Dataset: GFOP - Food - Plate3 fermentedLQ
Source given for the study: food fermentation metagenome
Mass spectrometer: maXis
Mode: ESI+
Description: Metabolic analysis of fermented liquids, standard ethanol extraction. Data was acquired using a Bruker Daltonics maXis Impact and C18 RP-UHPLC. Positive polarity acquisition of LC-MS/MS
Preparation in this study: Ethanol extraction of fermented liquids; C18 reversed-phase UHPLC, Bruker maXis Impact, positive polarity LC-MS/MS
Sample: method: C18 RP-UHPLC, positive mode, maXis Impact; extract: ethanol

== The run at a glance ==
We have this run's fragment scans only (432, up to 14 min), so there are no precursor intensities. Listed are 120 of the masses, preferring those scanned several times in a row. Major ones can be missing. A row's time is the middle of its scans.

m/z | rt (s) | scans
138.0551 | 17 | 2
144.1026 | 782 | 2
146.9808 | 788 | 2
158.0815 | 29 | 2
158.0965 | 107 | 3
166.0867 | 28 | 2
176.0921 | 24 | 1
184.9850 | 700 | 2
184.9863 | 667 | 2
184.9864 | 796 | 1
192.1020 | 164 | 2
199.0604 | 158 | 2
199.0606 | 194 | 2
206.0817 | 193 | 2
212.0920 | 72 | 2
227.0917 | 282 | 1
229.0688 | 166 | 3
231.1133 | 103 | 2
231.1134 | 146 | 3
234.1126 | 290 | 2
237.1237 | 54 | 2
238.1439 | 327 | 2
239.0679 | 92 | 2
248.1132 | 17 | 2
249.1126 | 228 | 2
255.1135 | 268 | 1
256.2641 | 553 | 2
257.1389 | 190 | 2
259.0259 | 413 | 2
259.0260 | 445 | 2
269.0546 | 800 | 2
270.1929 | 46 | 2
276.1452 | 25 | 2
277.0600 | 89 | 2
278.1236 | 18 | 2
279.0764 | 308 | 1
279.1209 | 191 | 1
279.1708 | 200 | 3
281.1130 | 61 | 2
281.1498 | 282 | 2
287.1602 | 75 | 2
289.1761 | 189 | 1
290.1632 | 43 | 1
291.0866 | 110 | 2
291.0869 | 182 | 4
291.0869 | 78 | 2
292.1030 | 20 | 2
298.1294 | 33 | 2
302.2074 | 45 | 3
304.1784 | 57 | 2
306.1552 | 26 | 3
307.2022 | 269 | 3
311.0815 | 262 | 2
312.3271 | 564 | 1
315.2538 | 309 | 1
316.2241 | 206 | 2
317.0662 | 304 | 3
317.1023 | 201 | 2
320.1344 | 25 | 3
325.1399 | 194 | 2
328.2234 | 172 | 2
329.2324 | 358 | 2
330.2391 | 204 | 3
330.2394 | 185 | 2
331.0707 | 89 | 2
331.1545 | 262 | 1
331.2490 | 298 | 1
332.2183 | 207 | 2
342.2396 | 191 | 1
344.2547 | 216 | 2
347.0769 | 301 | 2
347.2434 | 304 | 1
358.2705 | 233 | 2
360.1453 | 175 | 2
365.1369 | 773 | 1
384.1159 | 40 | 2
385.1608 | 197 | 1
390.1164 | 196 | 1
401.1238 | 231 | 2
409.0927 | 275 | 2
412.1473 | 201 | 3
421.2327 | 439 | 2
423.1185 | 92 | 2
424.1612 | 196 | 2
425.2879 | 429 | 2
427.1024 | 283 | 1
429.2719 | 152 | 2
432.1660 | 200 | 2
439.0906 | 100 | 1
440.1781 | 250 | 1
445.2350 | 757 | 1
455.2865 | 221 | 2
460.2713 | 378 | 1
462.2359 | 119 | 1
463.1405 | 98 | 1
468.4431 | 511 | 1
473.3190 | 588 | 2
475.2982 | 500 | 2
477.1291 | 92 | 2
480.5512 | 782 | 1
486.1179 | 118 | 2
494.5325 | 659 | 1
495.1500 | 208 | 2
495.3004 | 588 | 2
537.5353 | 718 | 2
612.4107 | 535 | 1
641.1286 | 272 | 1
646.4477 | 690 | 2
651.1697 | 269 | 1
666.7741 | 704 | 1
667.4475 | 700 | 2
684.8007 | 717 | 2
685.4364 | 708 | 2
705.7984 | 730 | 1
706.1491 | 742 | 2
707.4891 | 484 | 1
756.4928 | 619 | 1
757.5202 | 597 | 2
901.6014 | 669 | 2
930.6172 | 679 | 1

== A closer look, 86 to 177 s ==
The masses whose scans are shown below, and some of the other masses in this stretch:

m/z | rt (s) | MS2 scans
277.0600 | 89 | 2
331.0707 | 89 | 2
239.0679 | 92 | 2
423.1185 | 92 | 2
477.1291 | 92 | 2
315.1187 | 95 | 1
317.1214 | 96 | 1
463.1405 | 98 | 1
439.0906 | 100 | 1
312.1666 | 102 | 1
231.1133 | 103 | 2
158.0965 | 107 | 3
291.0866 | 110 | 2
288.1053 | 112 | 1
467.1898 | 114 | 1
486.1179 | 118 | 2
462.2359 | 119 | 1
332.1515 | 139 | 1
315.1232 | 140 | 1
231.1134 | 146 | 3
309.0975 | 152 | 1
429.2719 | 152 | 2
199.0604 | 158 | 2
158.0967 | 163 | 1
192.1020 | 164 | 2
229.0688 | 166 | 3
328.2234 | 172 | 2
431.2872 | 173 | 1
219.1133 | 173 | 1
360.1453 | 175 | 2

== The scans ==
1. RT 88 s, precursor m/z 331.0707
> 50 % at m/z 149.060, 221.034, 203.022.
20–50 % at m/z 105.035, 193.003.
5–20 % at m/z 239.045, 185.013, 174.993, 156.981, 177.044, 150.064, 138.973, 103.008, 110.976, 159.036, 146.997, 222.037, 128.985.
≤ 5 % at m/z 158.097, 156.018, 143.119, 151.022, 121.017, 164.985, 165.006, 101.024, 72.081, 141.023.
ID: Likely calcium adduct ion: CaC12H19O8+.

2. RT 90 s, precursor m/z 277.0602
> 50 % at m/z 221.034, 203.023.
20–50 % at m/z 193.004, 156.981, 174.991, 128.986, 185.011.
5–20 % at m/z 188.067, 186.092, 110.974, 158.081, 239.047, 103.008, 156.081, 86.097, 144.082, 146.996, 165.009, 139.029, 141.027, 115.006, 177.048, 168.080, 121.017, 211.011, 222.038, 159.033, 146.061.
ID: Likely metal adduct ion.

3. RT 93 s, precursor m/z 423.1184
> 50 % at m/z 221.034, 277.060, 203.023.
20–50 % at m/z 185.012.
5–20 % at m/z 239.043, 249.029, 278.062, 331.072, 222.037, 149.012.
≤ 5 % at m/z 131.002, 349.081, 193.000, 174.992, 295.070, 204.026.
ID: Precursor loses C6H10O4 to 277.060. Formula candidates: C14H23N4O9S+, score 0.11. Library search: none.

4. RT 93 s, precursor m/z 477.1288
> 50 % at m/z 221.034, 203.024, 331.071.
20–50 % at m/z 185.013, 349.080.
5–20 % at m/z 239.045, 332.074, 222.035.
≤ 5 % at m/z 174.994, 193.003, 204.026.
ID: Likely metal adduct ion.

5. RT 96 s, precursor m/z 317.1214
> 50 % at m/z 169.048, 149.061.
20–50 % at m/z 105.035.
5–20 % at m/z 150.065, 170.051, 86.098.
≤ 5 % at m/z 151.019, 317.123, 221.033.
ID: Best ion formula, uncertain: C12H22NaO8+. This spectrum alone may not be enough to confirm it.
Assigned peaks: 149.061 C9H9O2+; 169.048 C6H10NaO4+; 317.123 C12H22NaO8+ precursor

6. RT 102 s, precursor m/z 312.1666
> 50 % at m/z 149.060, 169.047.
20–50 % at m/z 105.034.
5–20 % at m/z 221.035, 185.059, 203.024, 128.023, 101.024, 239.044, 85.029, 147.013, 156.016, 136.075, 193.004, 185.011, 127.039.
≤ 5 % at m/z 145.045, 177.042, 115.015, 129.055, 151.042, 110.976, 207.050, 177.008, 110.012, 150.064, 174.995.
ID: By mass alone: 101.024 C4H5O3+, 85.029 C4H5O2+. No formula scored well. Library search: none.

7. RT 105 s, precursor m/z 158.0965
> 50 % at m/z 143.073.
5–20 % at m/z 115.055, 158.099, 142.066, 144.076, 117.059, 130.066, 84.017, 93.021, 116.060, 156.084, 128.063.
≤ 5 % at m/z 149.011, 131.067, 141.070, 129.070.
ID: The ion is C11H12N+. May be an in-source fragment.
Assigned peaks: 115.055 C9H7+ (loss of C2H5N); 130.066 C9H8N+ (loss of C2H4); 142.066 C10H8N+ (loss of CH4); 143.073 C10H9N+•

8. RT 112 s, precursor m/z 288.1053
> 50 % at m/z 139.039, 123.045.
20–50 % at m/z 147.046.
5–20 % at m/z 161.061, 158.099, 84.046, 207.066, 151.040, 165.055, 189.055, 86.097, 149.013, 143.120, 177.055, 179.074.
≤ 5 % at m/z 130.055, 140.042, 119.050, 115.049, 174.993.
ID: By mass alone: 123.045 C7H7O2+, 86.097 C5H12N+. No formula scored well. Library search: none.

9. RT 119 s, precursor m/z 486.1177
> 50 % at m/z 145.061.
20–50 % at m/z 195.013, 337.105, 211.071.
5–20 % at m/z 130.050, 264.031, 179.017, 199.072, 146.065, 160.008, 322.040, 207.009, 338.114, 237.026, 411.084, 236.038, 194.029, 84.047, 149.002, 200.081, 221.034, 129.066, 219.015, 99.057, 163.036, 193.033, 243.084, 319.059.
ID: C19H24N3O10S+; most likely C19H23N3O10S as [M+H]+. No structure assigned.
Assigned peaks: 99.057 C4H7N2O+; 129.066 C5H9N2O2+; 130.050 C5H8NO3+; 145.061 C5H9N2O3+; 149.002 C3H5N2O3S+; 163.036 C4H7N2O5+; 179.017 C9H7O2S+; 199.072 C8H11N2O4+; 211.071 C9H11N2O4+; 219.015 C7H7O8+; 236.038 C11H10NO3S+; 237.026 C7H9O9+; 319.059 C11H15N2O7S+; 322.040 C14H12NO6S+; 337.105 C15H17N2O7+; 338.114 C18H16N3O4+

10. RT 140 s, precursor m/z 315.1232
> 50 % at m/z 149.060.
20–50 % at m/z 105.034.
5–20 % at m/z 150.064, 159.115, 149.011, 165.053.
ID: [M+H]+ of C18H18O5, probably Diethylene glycol dibenzoate, O=C(OCCOCCOC(=O)c1ccccc1)c1ccccc1. This scan alone may not settle the call.
Assigned peaks: 105.034 C7H5O+ benzoyl; 149.060 C9H9O2+
Possible structures for C18H18O5 [M+H]+ (probability): Diethylene glycol dibenzoate, O=C(OCCOCCOC(=O)c1ccccc1)c1ccccc1 77%; something else 23%

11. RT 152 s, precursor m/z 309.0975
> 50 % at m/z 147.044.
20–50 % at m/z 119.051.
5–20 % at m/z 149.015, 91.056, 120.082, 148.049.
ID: C15H17O7+; most likely C15H18O8 as [M+H-H2O]+. No structure assigned. This scan alone may not settle the call.
Assigned peaks: 147.044 C9H7O2+

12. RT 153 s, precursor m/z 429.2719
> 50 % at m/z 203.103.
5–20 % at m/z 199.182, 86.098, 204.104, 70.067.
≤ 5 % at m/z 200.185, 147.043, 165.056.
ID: C20H37N4O6+; most likely C20H36N4O6 as [M+H]+. No structure assigned.
Assigned peaks: 199.182 C11H23N2O+; 203.103 C8H15N2O4+

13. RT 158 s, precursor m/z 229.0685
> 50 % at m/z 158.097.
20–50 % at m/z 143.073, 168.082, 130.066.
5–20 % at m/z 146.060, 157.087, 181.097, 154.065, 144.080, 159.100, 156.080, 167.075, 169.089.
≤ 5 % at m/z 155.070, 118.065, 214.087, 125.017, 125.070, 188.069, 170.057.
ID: By mass alone: 157.087 C8H13O3+. No formula scored well. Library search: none.

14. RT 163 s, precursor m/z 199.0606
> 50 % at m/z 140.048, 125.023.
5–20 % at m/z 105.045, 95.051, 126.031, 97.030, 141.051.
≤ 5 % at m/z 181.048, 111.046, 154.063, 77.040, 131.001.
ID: Tentatively Syringic acid, COc1cc(C(=O)O)cc(OC)c1O (C9H10O5, [M+H]+).
Assigned peaks: 125.023 C6H5O3+ (loss of C3H6O2); 140.048 C7H8O3+•
Possible structures for C9H10O5 [M+H]+ (probability): Syringic acid, COc1cc(C(=O)O)cc(OC)c1O 57%; something else 43%

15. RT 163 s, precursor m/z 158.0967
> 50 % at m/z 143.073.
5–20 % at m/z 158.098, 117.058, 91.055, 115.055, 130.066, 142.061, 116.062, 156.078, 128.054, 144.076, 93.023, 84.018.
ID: C11H12N+; most likely C11H11N as [M+H]+. No structure assigned.
Assigned peaks: 91.055 C7H7+ (loss of C4H5N); 115.055 C9H7+ (loss of C2H5N); 117.058 C8H7N+•; 130.066 C9H8N+ (loss of C2H4); 143.073 C10H9N+•; 158.098 C11H12N+ precursor

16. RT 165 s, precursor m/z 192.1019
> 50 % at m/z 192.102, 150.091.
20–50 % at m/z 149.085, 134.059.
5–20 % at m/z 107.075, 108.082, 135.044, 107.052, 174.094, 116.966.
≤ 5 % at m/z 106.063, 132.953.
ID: Best ion formula, uncertain: C11H14NO2+. This spectrum alone may not be enough to confirm it.

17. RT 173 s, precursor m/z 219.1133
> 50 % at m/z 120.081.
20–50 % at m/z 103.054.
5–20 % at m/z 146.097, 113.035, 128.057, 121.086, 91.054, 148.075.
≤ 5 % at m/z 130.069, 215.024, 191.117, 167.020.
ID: C12H15N2O2+; most likely C12H14N2O2 as [M+H]+. No structure assigned.
Assigned peaks: 91.054 C7H7+; 103.054 C8H7+; 113.035 C4H5N2O2+; 120.081 C8H10N+ (loss of C4H5NO2); 146.097 C10H12N+ (loss of C2H3NO2)
Possible structures for C12H14N2O2 [M+H]+ (probability): Cyclo(L-Phe-Ala), CC1NC(=O)C(Cc2ccccc2)NC1=O 45%; something else 55%

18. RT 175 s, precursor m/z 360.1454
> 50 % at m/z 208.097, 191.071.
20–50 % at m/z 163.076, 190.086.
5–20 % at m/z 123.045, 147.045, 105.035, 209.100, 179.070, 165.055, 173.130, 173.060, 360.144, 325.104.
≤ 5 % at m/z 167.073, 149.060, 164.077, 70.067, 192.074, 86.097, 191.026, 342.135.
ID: C19H22NO6+; most likely C19H21NO6 as [M+H]+. No structure assigned.
Assigned peaks: 105.035 C7H5O+; 123.045 C7H7O2+; 147.045 C9H7O2+; 149.060 C9H9O2+; 163.076 C10H11O2+; 165.055 C9H9O3+; 173.060 C11H9O2+; 179.070 C10H11O3+; 191.071 C11H11O3+; 208.097 C11H14NO3+; 360.144 C19H22NO6+ precursor
Possible structures for C19H21NO6 [M+H]+ (probability): Oc1ccc(C2Oc3cc(O)c(C4CCCN4)c(O)c3CC2O)cc1O (in silico) 12%; Oc1ccc(C2Oc3c(c(O)cc(O)c3C3CCCN3)CC2O)cc1O (in silico) 3%; something else 85%

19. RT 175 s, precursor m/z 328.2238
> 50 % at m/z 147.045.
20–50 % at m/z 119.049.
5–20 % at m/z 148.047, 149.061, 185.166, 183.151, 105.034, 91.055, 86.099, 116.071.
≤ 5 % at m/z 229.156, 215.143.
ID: [M+H]+ of C16H29N3O4; a weak lead is Ile-Val-Pro, CCC(C)C(N)C(=O)NC(C(=O)N1CCCC1C(=O)O)C(C)C or something close to it. Likely class: Carboxylic acids and derivatives.
Assigned peaks: 91.055 C7H7+; 105.034 C7H5O+; 116.071 C5H10NO2+; 119.049 C8H7O+; 147.045 C9H7O2+; 149.061 C9H9O2+; 183.151 C10H19N2O+; 185.166 C10H21N2O+

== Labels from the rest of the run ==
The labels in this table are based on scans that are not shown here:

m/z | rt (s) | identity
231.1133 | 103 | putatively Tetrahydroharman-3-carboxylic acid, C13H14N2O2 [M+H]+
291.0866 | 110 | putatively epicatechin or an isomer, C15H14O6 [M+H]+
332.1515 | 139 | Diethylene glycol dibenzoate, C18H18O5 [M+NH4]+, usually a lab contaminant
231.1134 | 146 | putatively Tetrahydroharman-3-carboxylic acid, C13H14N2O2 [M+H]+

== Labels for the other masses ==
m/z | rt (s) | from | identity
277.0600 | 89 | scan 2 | probably a metal adduct ion
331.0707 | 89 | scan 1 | probably a calcium adduct ion
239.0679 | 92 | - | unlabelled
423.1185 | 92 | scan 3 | unlabelled
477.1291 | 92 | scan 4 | probably a metal adduct ion
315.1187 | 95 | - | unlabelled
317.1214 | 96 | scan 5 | tentatively C12H22NaO8+
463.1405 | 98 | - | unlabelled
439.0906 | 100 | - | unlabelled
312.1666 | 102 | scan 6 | unlabelled
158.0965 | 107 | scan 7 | C11H12N+
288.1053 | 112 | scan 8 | unlabelled
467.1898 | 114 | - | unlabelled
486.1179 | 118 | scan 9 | probably C19H23N3O10S [M+H]+
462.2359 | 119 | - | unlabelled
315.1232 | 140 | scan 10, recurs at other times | likely Diethylene glycol dibenzoate, C18H18O5 [M+H]+, usually a lab contaminant (perhaps background, or a peak's tail)
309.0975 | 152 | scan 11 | probably C15H18O8 [M+H-H2O]+
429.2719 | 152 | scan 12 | probably C20H36N4O6 [M+H]+
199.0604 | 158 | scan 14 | tentatively Syringic acid, C9H10O5 [M+H]+
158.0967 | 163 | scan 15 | probably C11H11N [M+H]+
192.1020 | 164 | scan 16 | tentatively C11H14NO2+
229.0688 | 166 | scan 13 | unlabelled
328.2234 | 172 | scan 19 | tentatively Ile-Val-Pro or an isomer, C16H29N3O4 [M+H]+
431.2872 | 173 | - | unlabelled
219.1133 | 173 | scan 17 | probably C12H14N2O2 [M+H]+
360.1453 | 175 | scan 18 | probably C19H21NO6 [M+H]+